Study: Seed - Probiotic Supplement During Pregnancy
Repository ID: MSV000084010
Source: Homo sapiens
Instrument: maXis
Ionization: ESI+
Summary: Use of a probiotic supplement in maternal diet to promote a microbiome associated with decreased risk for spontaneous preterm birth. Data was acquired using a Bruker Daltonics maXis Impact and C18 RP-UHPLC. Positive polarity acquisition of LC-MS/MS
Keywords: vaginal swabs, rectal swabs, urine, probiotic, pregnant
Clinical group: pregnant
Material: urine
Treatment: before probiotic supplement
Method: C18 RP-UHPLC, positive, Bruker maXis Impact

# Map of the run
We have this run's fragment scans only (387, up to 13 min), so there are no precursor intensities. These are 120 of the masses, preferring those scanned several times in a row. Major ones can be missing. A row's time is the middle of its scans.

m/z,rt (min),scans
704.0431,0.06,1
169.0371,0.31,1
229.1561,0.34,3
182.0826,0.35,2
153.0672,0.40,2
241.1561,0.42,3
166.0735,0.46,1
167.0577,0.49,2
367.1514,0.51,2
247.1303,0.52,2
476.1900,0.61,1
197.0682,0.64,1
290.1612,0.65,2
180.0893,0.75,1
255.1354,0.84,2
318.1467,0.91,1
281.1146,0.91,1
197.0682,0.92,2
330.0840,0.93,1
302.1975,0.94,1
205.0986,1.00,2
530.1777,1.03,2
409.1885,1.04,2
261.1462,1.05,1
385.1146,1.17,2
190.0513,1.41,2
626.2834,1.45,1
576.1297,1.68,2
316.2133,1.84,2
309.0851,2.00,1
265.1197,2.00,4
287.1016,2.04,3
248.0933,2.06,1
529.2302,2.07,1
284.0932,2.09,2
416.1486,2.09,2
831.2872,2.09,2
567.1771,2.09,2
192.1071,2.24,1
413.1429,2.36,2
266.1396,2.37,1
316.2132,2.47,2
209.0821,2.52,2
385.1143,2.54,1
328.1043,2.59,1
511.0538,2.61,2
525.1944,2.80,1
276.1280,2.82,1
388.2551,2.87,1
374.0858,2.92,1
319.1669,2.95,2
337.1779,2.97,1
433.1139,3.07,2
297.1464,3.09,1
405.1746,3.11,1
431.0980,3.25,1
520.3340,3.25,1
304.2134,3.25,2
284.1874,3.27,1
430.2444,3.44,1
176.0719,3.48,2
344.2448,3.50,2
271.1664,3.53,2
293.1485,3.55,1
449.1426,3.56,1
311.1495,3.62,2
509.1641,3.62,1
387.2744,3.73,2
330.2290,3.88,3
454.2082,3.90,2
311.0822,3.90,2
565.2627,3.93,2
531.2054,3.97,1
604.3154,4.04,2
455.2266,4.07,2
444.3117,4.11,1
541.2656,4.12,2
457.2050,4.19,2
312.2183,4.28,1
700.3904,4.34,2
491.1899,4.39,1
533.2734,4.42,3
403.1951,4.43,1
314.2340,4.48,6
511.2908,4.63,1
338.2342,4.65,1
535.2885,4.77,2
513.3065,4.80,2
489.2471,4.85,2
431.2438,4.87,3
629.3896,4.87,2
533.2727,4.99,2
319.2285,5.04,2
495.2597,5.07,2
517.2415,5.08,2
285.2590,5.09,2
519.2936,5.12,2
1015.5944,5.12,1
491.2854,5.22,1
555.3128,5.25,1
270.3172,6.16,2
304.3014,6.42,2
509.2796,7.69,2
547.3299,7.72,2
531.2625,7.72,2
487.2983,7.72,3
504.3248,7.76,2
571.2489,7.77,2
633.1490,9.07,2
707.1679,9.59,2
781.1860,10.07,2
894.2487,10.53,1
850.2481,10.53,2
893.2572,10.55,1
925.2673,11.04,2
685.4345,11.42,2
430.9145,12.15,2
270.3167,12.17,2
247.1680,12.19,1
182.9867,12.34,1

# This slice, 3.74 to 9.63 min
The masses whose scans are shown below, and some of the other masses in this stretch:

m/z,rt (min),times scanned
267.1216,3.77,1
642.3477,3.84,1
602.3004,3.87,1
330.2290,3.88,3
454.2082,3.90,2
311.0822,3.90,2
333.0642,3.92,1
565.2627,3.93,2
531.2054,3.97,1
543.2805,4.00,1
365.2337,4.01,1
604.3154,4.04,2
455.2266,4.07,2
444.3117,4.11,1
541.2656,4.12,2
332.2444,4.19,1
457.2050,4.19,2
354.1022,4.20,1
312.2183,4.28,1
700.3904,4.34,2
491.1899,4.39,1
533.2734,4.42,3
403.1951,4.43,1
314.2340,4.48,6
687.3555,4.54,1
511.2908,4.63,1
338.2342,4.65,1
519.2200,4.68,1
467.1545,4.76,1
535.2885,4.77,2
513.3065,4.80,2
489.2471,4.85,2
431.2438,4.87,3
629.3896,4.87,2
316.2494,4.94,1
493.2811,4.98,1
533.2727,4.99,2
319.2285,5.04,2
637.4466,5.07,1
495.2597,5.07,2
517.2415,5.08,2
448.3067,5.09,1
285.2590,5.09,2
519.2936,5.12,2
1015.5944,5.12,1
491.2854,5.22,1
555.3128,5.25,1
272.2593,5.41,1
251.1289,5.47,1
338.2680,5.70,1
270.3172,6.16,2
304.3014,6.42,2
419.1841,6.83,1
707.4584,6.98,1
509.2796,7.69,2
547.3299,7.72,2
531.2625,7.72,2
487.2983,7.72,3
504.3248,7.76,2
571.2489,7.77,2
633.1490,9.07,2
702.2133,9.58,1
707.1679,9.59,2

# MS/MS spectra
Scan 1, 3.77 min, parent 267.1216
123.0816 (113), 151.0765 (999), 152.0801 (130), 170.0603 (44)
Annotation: Ion C12H20NaO5+, likely [M+Na]+ of C12H20O5; structure open. Another ion of the same compound would help confirm this. (p = 0.84).
Fragment ions: 123.0816: C8H11O+ | 151.0765: C9H11O2+

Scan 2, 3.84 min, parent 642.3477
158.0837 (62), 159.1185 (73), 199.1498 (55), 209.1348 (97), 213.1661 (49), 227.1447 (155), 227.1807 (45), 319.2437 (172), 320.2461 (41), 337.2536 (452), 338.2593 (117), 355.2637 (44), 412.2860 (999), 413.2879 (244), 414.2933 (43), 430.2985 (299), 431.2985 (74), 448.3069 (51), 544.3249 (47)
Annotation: Tentatively CC(CCC(=O)NCC(=O)O)C1CCC2C3C(O)CC4CC(OC5OC(C(=O)O)C(O)C(O)C5O)CCC4(C)C3CC(O)C12C or a related isomer (C32H51NO12, [M+H]+). (p = 0.52).
Ranked candidates for C32H51NO12 [M+H]+: CC(CCC(=O)NCC(=O)O)C1CCC2C3C(O)CC4CC(OC5OC(C(=O)O)C(O)C(O)C5O)CCC4(C)C3CC(O)C12C, p=0.41 | CC(CCC(=O)NCC(=O)O)C1CCC2C3C(O)CC4CC(O)CCC4(C)C3CC(OC3OC(C(=O)O)C(O)C(O)C3O)C12C (in silico), p=0.04 | CC(CCC(=O)NCC(=O)O)C1CCC2C3CCC4CC(OC5OC(C(=O)O)C(O)C(O)C5O)CC(O)C4(C)C3CC(O)C12C, p=0.04 | something else, p=0.51
Fragment ions: 159.1185: C12H15+ | 199.1498: C15H19+ | 209.1348: C16H17+ | 213.1661: C16H21+ | 227.1447: C16H19O+ | 227.1807: C17H23+ | 319.2437: C24H31+ | 337.2536: C24H33O+ | 355.2637: C24H35O2+ | 412.2860: C26H38NO3+ | 430.2985: C26H40NO4+ | 431.2985: C30H39O2+

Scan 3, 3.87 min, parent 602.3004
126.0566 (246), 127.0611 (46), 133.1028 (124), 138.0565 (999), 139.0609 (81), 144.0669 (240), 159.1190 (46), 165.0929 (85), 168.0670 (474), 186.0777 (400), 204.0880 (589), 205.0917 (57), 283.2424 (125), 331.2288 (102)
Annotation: Best ion formula, uncertain: C29H48NO10S+. (p = 0.61).
Fragment ions: 126.0566: C6H8NO2+ | 133.1028: C10H13+ | 138.0565: C7H8NO2+ | 144.0669: C6H10NO3+ | 159.1190: C12H15+ | 165.0929: C10H13O2+ | 168.0670: C8H10NO3+ | 186.0777: C8H12NO4+ | 204.0880: C8H14NO5+ | 331.2288: C21H31O3+

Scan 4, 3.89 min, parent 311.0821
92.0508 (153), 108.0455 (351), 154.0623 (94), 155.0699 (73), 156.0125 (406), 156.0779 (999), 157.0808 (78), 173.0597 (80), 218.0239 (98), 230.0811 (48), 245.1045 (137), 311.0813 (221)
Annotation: [M+H]+ of C12H14N4O4S, probably Sulfadimethoxine, COc1cc(NS(=O)(=O)c2ccc(N)cc2)nc(OC)n1. (p = 0.79). Class: Benzene and substituted derivatives.
Ranked candidates for C12H14N4O4S [M+H]+: Sulfadimethoxine, COc1cc(NS(=O)(=O)c2ccc(N)cc2)nc(OC)n1, p=0.79 | sulphamoprine, COc1cc(OC)nc(NS(=O)(=O)c2ccc(N)cc2)n1, p=0.09 | Sulfadoxine, COc1ncnc(NS(=O)(=O)c2ccc(N)cc2)c1OC, p=0.05 | something else, p=0.07
Fragment ions: 92.0508: C6H6N+ (*c1ccc(N)cc1) | 108.0455: C6H6NO+ | 154.0623: C6H8N3O2+ (*Nc1cc(OC)nc(OC)n1) | 156.0125: C6H6NO2S+ (*S(=O)(=O)c1ccc(N)cc1) | 156.0779: C6H10N3O2+ (*Nc1cc(OC)nc(OC)n1) | 218.0239: C6H8N3O4S+ (*S(=O)(=O)Nc1cc(OC)nc(OC)n1) | 245.1045: C12H13N4O2+ (H2O2S lost) | 311.0813: C12H15N4O4S+ (precursor)

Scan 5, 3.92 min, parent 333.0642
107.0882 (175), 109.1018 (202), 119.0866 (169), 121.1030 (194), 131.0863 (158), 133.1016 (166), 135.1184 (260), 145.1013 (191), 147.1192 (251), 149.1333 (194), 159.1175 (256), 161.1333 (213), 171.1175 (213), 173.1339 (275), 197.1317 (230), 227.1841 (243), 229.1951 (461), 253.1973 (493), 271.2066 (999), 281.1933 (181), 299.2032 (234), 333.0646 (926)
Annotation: Appears at about the same time as scan 4, and the two masses fit one molecule, C12H14N4O4S, as [M+H]+ there and [M+Na]+ here. The ion is then C12H14N4NaO4S+.

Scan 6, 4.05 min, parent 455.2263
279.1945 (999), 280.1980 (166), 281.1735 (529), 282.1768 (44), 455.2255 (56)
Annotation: Best ion formula, uncertain: C21H36NaO9+. (p = 0.62).
Fragment ions: 279.1945: C15H28NaO3+ | 281.1735: C14H26NaO4+ | 455.2255: C21H36NaO9+ (precursor)

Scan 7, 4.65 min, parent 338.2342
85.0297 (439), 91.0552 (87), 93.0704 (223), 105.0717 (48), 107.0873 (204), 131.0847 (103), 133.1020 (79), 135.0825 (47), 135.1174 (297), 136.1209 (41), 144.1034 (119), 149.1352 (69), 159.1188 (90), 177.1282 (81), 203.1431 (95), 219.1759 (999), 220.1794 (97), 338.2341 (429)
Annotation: Ion formula C19H32NO4+; adduct and structure open. (p = 0.97).
Fragment ions: 85.0297: C4H5O2+ | 91.0552: C7H7+ | 93.0704: C7H9+ | 105.0717: C8H9+ | 107.0873: C8H11+ | 133.1020: C10H13+ | 135.0825: C9H11O+ | 135.1174: C10H15+ | 144.1034: C7H14NO2+ | 159.1188: C12H15+ | 177.1282: C12H17O+ | 219.1759: C15H23O+ | 338.2341: C19H32NO4+ (precursor)

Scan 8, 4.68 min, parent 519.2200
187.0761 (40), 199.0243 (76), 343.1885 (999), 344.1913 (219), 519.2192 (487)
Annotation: Ion C25H36NaO10+, likely [M+Na]+ of C25H36O10; structure open. (p = 0.93).
Fragment ions: 187.0761: C12H11O2+ | 343.1885: C19H28NaO4+ | 519.2192: C25H36NaO10+ (precursor)

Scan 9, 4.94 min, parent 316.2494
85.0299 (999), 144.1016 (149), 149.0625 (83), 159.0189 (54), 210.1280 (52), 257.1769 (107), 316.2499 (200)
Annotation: Ion formula C17H34NO4+; adduct and structure open. (p = 1.00).
Fragment ions: 85.0299: C4H5O2+ | 257.1769: C14H25O4+ (C3H9N lost) | 316.2499: C17H34NO4+ (precursor)

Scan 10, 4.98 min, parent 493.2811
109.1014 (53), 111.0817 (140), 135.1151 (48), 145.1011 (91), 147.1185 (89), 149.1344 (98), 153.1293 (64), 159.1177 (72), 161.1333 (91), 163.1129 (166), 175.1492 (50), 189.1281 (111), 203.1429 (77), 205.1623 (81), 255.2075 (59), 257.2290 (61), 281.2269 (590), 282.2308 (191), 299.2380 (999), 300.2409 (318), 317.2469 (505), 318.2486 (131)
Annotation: Ion formula C27H41O8+; adduct and structure open. (p = 0.99).
Fragment ions: 109.1014: C8H13+ | 111.0817: C7H11O+ | 147.1185: C11H15+ | 149.1344: C11H17+ | 153.1293: C10H17O+ | 159.1177: C12H15+ | 161.1333: C12H17+ | 163.1129: C11H15O+ | 175.1492: C13H19+ | 189.1281: C13H17O+ | 257.2290: C19H29+ | 281.2269: C21H29+ | 299.2380: C21H31O+

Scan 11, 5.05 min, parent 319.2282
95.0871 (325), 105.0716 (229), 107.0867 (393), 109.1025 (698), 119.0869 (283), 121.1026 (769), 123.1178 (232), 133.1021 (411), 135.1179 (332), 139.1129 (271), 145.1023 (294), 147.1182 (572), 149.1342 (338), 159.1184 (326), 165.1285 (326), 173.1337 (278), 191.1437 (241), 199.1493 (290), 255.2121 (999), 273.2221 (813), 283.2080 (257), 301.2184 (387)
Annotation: Ion formula C20H31O3+; adduct and structure open. (p = 1.00).
Fragment ions: 95.0871: C7H11+ | 105.0716: C8H9+ | 107.0867: C8H11+ | 109.1025: C8H13+ | 119.0869: C9H11+ | 121.1026: C9H13+ | 123.1178: C9H15+ | 133.1021: C10H13+ | 135.1179: C10H15+ | 139.1129: C9H15O+ | 145.1023: C11H13+ | 147.1182: C11H15+ | 149.1342: C11H17+ | 159.1184: C12H15+ | 165.1285: C11H17O+ | 173.1337: C13H17+ | 191.1437: C13H19O+ | 199.1493: C15H19+ | 255.2121: C19H27+ (CH2O2 + H2O lost) | 273.2221: C19H29O+ (CH2O2 lost) | 283.2080: C20H27O+ (2 H2O lost) | 301.2184: C20H29O2+ (H2O lost)

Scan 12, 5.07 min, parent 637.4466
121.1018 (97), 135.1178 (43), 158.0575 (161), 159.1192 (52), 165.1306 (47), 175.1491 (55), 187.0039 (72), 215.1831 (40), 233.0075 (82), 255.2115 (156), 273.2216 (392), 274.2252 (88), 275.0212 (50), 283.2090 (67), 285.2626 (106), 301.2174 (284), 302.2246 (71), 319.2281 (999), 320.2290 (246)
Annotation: C20H30O3, [2M+H]+: Steviol or an isomer (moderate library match). C=C1CC23CCC4C(C)(C(=O)O)CCCC4(C)C2CCC1(O)C3.
Fragment ions: 121.1018: C9H13+ | 255.2115: C19H27+ | 273.2216: C19H29O+ | 283.2090: C20H27O+ | 301.2174: C20H29O2+ | 319.2281: C20H31O3+

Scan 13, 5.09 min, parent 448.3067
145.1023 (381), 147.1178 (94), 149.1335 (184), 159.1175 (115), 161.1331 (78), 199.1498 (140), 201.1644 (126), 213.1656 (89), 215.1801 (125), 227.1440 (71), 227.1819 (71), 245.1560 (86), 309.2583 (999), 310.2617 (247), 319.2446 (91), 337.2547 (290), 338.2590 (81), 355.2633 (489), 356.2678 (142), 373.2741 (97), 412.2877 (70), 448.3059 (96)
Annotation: Ion formula C26H42NO5+; adduct and structure open. (p = 1.00). Class: Steroids and steroid derivatives.
Fragment ions: 145.1023: C11H13+ | 147.1178: C11H15+ | 149.1335: C11H17+ | 159.1175: C12H15+ | 161.1331: C12H17+ | 199.1498: C15H19+ | 201.1644: C15H21+ | 213.1656: C16H21+ | 215.1801: C16H23+ | 227.1440: C16H19O+ | 227.1819: C17H23+ | 245.1560: C16H21O2+ | 309.2583: C23H33+ | 319.2446: C24H31+ | 337.2547: C24H33O+ | 412.2877: C26H38NO3+ (2 H2O lost) | 448.3059: C26H42NO5+ (precursor)

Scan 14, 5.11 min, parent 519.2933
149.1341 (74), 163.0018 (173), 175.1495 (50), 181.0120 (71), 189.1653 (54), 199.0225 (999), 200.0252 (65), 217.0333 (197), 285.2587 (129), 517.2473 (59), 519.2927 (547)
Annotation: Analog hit: a known compound | CC(CC(=O)O)C1CCC2C3C(O)CC4CC(OC5OC(C(=O)O)C(O)C(O)C5O)CCC4(C)C3CCC12C | [M+Na]+ | delta -58.0055 | -C2H2O2. Ion C27H44NaO8+, neutral C27H44O8. The scaffold is a hypothesis.
Fragment ions: 163.0018: C6H4NaO4+ | 175.1495: C13H19+ | 181.0120: C6H6NaO5+ | 189.1653: C14H21+ | 199.0225: C6H8NaO6+ | 217.0333: C6H10NaO7+ | 519.2927: C27H44NaO8+ (precursor)

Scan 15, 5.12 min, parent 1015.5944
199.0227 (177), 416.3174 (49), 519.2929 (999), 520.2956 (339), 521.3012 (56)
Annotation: Comes out with scan 14, and the two masses fit one molecule, C27H44O8, as [M+Na]+ there and [2M+Na]+ here. That would make the ion C54H88NaO16+.
Fragment ions: 199.0227: C6H8NaO6+

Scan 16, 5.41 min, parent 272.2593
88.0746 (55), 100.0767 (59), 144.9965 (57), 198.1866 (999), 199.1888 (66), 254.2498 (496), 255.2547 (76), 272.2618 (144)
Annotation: Ion C16H34NO2+, likely [M+H]+ of C16H33NO2; structure open. (p = 0.78).
Fragment ions: 100.0767: C5H10NO+ | 198.1866: C12H24NO+ (C4H10O lost) | 254.2498: C16H32NO+ (H2O lost) | 272.2618: C16H34NO2+ (precursor)

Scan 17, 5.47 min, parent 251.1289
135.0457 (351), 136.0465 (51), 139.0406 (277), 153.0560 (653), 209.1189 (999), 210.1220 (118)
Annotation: Ion C14H19O4+, likely [M+H]+ of C14H18O4; structure open. (p = 0.79).
Fragment ions: 135.0457: C8H7O2+ | 139.0406: C7H7O3+ | 153.0560: C8H9O3+ (C6H10O lost) | 209.1189: C12H17O3+ (C2H2O lost)

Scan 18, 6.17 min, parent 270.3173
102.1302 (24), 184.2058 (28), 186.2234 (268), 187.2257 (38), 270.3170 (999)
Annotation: Ion formula C18H40N+; adduct and structure open. (p = 1.00).
Fragment ions: 186.2234: C12H28N+ (C6H12 lost) | 270.3170: C18H40N+ (precursor)

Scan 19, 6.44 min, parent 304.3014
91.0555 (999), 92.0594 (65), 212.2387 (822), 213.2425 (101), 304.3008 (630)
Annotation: Ion formula C21H38N+; adduct and structure open. (p = 1.00). Class: Benzene and substituted derivatives.
Fragment ions: 91.0555: C7H7+ | 212.2387: C14H30N+ (C7H8 lost) | 304.3008: C21H38N+ (precursor)

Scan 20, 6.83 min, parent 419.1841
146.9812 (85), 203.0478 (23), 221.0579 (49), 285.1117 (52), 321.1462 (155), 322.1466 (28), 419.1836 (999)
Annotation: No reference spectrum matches. Tentative formulas, best first: C21H27N2O7+, score 0.45.

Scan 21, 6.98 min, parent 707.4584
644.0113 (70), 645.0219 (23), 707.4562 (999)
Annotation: Ion formula C34H68NaO13+; adduct and structure open. Another ion of the same compound would help confirm this.

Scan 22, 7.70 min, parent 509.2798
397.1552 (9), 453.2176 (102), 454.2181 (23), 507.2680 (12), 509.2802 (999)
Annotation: Best ion formula, uncertain: C29H43NaO4P+. Another ion of the same compound would help confirm this. (p = 0.72).
Fragment ions: 397.1552: C21H27NaO4P+ | 453.2176: C25H35NaO4P+ (C4H8 lost) | 509.2802: C29H43NaO4P+ (precursor)

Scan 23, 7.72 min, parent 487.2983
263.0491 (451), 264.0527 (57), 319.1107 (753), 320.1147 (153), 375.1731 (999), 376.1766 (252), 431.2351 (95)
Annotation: [M+H]+ of C29H43O4P; best candidate, uncertain: CC(C)(C)c1cc2c(c(C(C)(C)C)c1)OP(=O)(O)Oc1c(cc(C(C)(C)C)cc1C(C)(C)C)C2. (p = 0.53). Class: Organic phosphoric acids and derivatives.
Ranked candidates for C29H43O4P [M+H]+: CC(C)(C)c1cc2c(c(C(C)(C)C)c1)OP(=O)(O)Oc1c(cc(C(C)(C)C)cc1C(C)(C)C)C2, p=0.53 | CC(C)(C)c1ccc2c(C(C)(C)C)c1Cc1c(C(C)(C)C)ccc(c1C(C)(C)C)OP(=O)(O)O2, p=0.04 | COP1(=O)Oc2c(cc(C(C)(C)C)cc2C(C)(C)C)-c2cc(C(C)(C)C)cc(C(C)(C)C)c2O1, p=0.04 | CC(C)(C)c1cc2c(c(C(C)(C)C)c1)Cc1c(cc(C(C)(C)C)cc1C(C)(C)C)OP(=O)(O)O2, p=0.04 | something else, p=0.35
Fragment ions: 263.0491: C13H12O4P+ | 319.1107: C17H20O4P+ | 375.1731: C21H28O4P+ | 431.2351: C25H36O4P+ (C4H8 lost)

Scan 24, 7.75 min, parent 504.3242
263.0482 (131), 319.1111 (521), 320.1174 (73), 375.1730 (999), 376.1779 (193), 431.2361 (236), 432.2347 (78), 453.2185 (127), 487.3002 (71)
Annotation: Comes out with scan 23, and the two masses fit one molecule, C29H43O4P, as [M+H]+ there and [M+NH4]+ here. [M+NH4]+ of C29H43O4P; best candidate, uncertain: CC(C)(C)c1cc2c(c(C(C)(C)C)c1)OP(=O)(O)Oc1c(cc(C(C)(C)C)cc1C(C)(C)C)C2. (p = 0.61).
Ranked candidates for C29H43O4P [M+NH4]+: CC(C)(C)c1cc2c(c(C(C)(C)C)c1)OP(=O)(O)Oc1c(cc(C(C)(C)C)cc1C(C)(C)C)C2, p=0.61 | something else, p=0.39
Fragment ions: 263.0482: C13H12O4P+ | 319.1111: C17H20O4P+ | 375.1730: C21H28O4P+ | 431.2361: C25H36O4P+ (C4H11N lost) | 432.2347: C24H35NO4P+ (C5H12 lost) | 487.3002: C29H44O4P+ (NH3 lost)

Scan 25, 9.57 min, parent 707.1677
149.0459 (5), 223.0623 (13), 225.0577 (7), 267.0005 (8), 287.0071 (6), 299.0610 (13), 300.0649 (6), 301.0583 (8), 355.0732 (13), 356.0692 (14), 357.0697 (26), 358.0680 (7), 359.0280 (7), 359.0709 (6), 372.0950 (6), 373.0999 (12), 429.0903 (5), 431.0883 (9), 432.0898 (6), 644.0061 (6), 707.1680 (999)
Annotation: Likely siloxane background ion. This scan alone may not settle the call. (p = 0.93)

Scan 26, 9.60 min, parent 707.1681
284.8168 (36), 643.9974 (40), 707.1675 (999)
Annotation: Likely siloxane background ion. This scan alone may not settle the call. (p = 0.93)

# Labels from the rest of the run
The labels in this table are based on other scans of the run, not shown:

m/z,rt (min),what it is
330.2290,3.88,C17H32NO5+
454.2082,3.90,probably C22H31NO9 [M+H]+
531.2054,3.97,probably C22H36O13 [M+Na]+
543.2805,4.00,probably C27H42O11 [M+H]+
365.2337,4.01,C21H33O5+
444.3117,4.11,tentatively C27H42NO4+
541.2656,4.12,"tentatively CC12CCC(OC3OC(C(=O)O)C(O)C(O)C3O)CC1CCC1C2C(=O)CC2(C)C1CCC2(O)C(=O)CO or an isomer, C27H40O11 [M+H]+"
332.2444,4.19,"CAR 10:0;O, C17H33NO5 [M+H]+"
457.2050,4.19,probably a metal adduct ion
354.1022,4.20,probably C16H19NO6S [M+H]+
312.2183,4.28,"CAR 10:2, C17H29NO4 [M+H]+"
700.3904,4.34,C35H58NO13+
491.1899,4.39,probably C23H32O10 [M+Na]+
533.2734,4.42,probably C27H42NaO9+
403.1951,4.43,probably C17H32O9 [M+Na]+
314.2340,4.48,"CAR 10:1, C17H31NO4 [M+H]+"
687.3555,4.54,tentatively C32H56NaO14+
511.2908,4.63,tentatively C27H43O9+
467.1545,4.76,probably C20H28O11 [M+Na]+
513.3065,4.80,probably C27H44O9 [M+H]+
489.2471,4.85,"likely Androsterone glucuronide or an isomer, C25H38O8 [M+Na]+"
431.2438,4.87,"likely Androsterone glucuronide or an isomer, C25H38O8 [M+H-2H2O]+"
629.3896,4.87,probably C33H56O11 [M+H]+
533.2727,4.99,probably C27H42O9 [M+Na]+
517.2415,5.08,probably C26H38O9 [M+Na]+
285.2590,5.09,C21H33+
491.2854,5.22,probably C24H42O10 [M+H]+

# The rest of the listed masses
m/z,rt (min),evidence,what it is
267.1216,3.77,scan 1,probably C12H20O5 [M+Na]+
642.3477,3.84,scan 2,"tentatively CC(CCC(=O)NCC(=O)O)C1CCC2C3C(O)CC4CC(OC5OC(C(=O)O)C(O)C(O)C5O)CCC4(C)C3CC(O)C12C or an isomer, C32H51NO12 [M+H]+"
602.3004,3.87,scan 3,tentatively C29H48NO10S+
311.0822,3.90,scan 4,"likely Sulfadimethoxine, C12H14N4O4S [M+H]+, often an added standard"
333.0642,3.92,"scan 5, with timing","probably [M+Na]+ of the molecule that gives 311.0822 (likely Sulfadimethoxine), often an added standard"
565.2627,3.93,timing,probably [M+Na]+ of the molecule that gives 543.2805 (C27H42O11)
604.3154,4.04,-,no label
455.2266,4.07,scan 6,tentatively C21H36NaO9+
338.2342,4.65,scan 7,C19H32NO4+
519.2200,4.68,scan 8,probably C25H36O10 [M+Na]+
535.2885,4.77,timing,probably [M+Na]+ of the molecule that gives 513.3065 (C27H44O9)
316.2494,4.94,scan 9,C17H34NO4+
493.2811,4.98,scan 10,C27H41O8+
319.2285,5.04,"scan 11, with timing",probably [M+H]+ of the molecule that gives 637.4466 (tentatively Steviol or an isomer)
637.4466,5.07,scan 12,"tentatively Steviol or an isomer, C20H30O3 [2M+H]+"
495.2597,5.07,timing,probably [M+H]+ of the molecule that gives 517.2415 (C26H38O9)
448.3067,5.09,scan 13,C26H42NO5+
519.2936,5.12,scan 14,probably C27H44O8 [M+Na]+
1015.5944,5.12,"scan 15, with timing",probably [2M+Na]+ of the molecule that gives 519.2936 (C27H44O8)
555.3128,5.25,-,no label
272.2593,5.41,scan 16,probably C16H33NO2 [M+H]+
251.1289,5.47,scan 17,probably C14H18O4 [M+H]+
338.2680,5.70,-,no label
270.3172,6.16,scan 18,C18H40N+
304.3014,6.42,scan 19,C21H38N+
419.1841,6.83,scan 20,no label
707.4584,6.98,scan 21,probably C34H68NaO13+
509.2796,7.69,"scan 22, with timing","probably [M+Na]+ of the molecule that gives 487.2983 (C29H43O4P), usually a lab contaminant"
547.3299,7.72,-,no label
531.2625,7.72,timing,"probably [M+2Na-H]+ of the molecule that gives 487.2983 (C29H43O4P), usually a lab contaminant"
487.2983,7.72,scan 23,"tentatively CC(C)(C)c1cc2c(c(C(C)(C)C)c1)OP(=O)(O)Oc1c(cc(C(C)(C)C)cc1C(C)(C)C)C2, C29H43O4P [M+H]+, usually a lab contaminant"
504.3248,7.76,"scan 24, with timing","probably [M+NH4]+ of the molecule that gives 487.2983 (C29H43O4P), usually a lab contaminant"
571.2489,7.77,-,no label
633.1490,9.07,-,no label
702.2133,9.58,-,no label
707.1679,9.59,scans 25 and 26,probably a siloxane background ion

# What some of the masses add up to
- At 3.90 min, 2 masses probably come from one molecule, likely Sulfadimethoxine (C12H14N4O4S), often an added standard: 311.0822 [M+H]+ and 333.0642 [M+Na]+.
- At 4.00 min, 2 masses probably come from one molecule, C27H42O11: 543.2805 [M+H]+ and 565.2627 [M+Na]+.
- At 4.80 min, 2 masses probably come from one molecule, C27H44O9: 513.3065 [M+H]+ and 535.2885 [M+Na]+.
- At 5.07 min, 2 masses probably come from one molecule, tentatively Steviol or an isomer (C20H30O3): 637.4466 [2M+H]+ and 319.2285 [M+H]+.
- At 5.08 min, 2 masses probably come from one molecule, C26H38O9: 517.2415 [M+Na]+ and 495.2597 [M+H]+.
- At 5.12 min, 2 masses probably come from one molecule, C27H44O8: 519.2936 [M+Na]+ and 1015.5944 [2M+Na]+.
- At 7.72 min, 4 masses probably come from one molecule, tentatively CC(C)(C)c1cc2c(c(C(C)(C)C)c1)OP(=O)(O)Oc1c(cc(C(C)(C)C)cc1C(C)(C)C)C2 (C29H43O4P), usually a lab contaminant: 487.2983 [M+H]+, 509.2796 [M+Na]+, 504.3248 [M+NH4]+ and 531.2625 [M+2Na-H]+.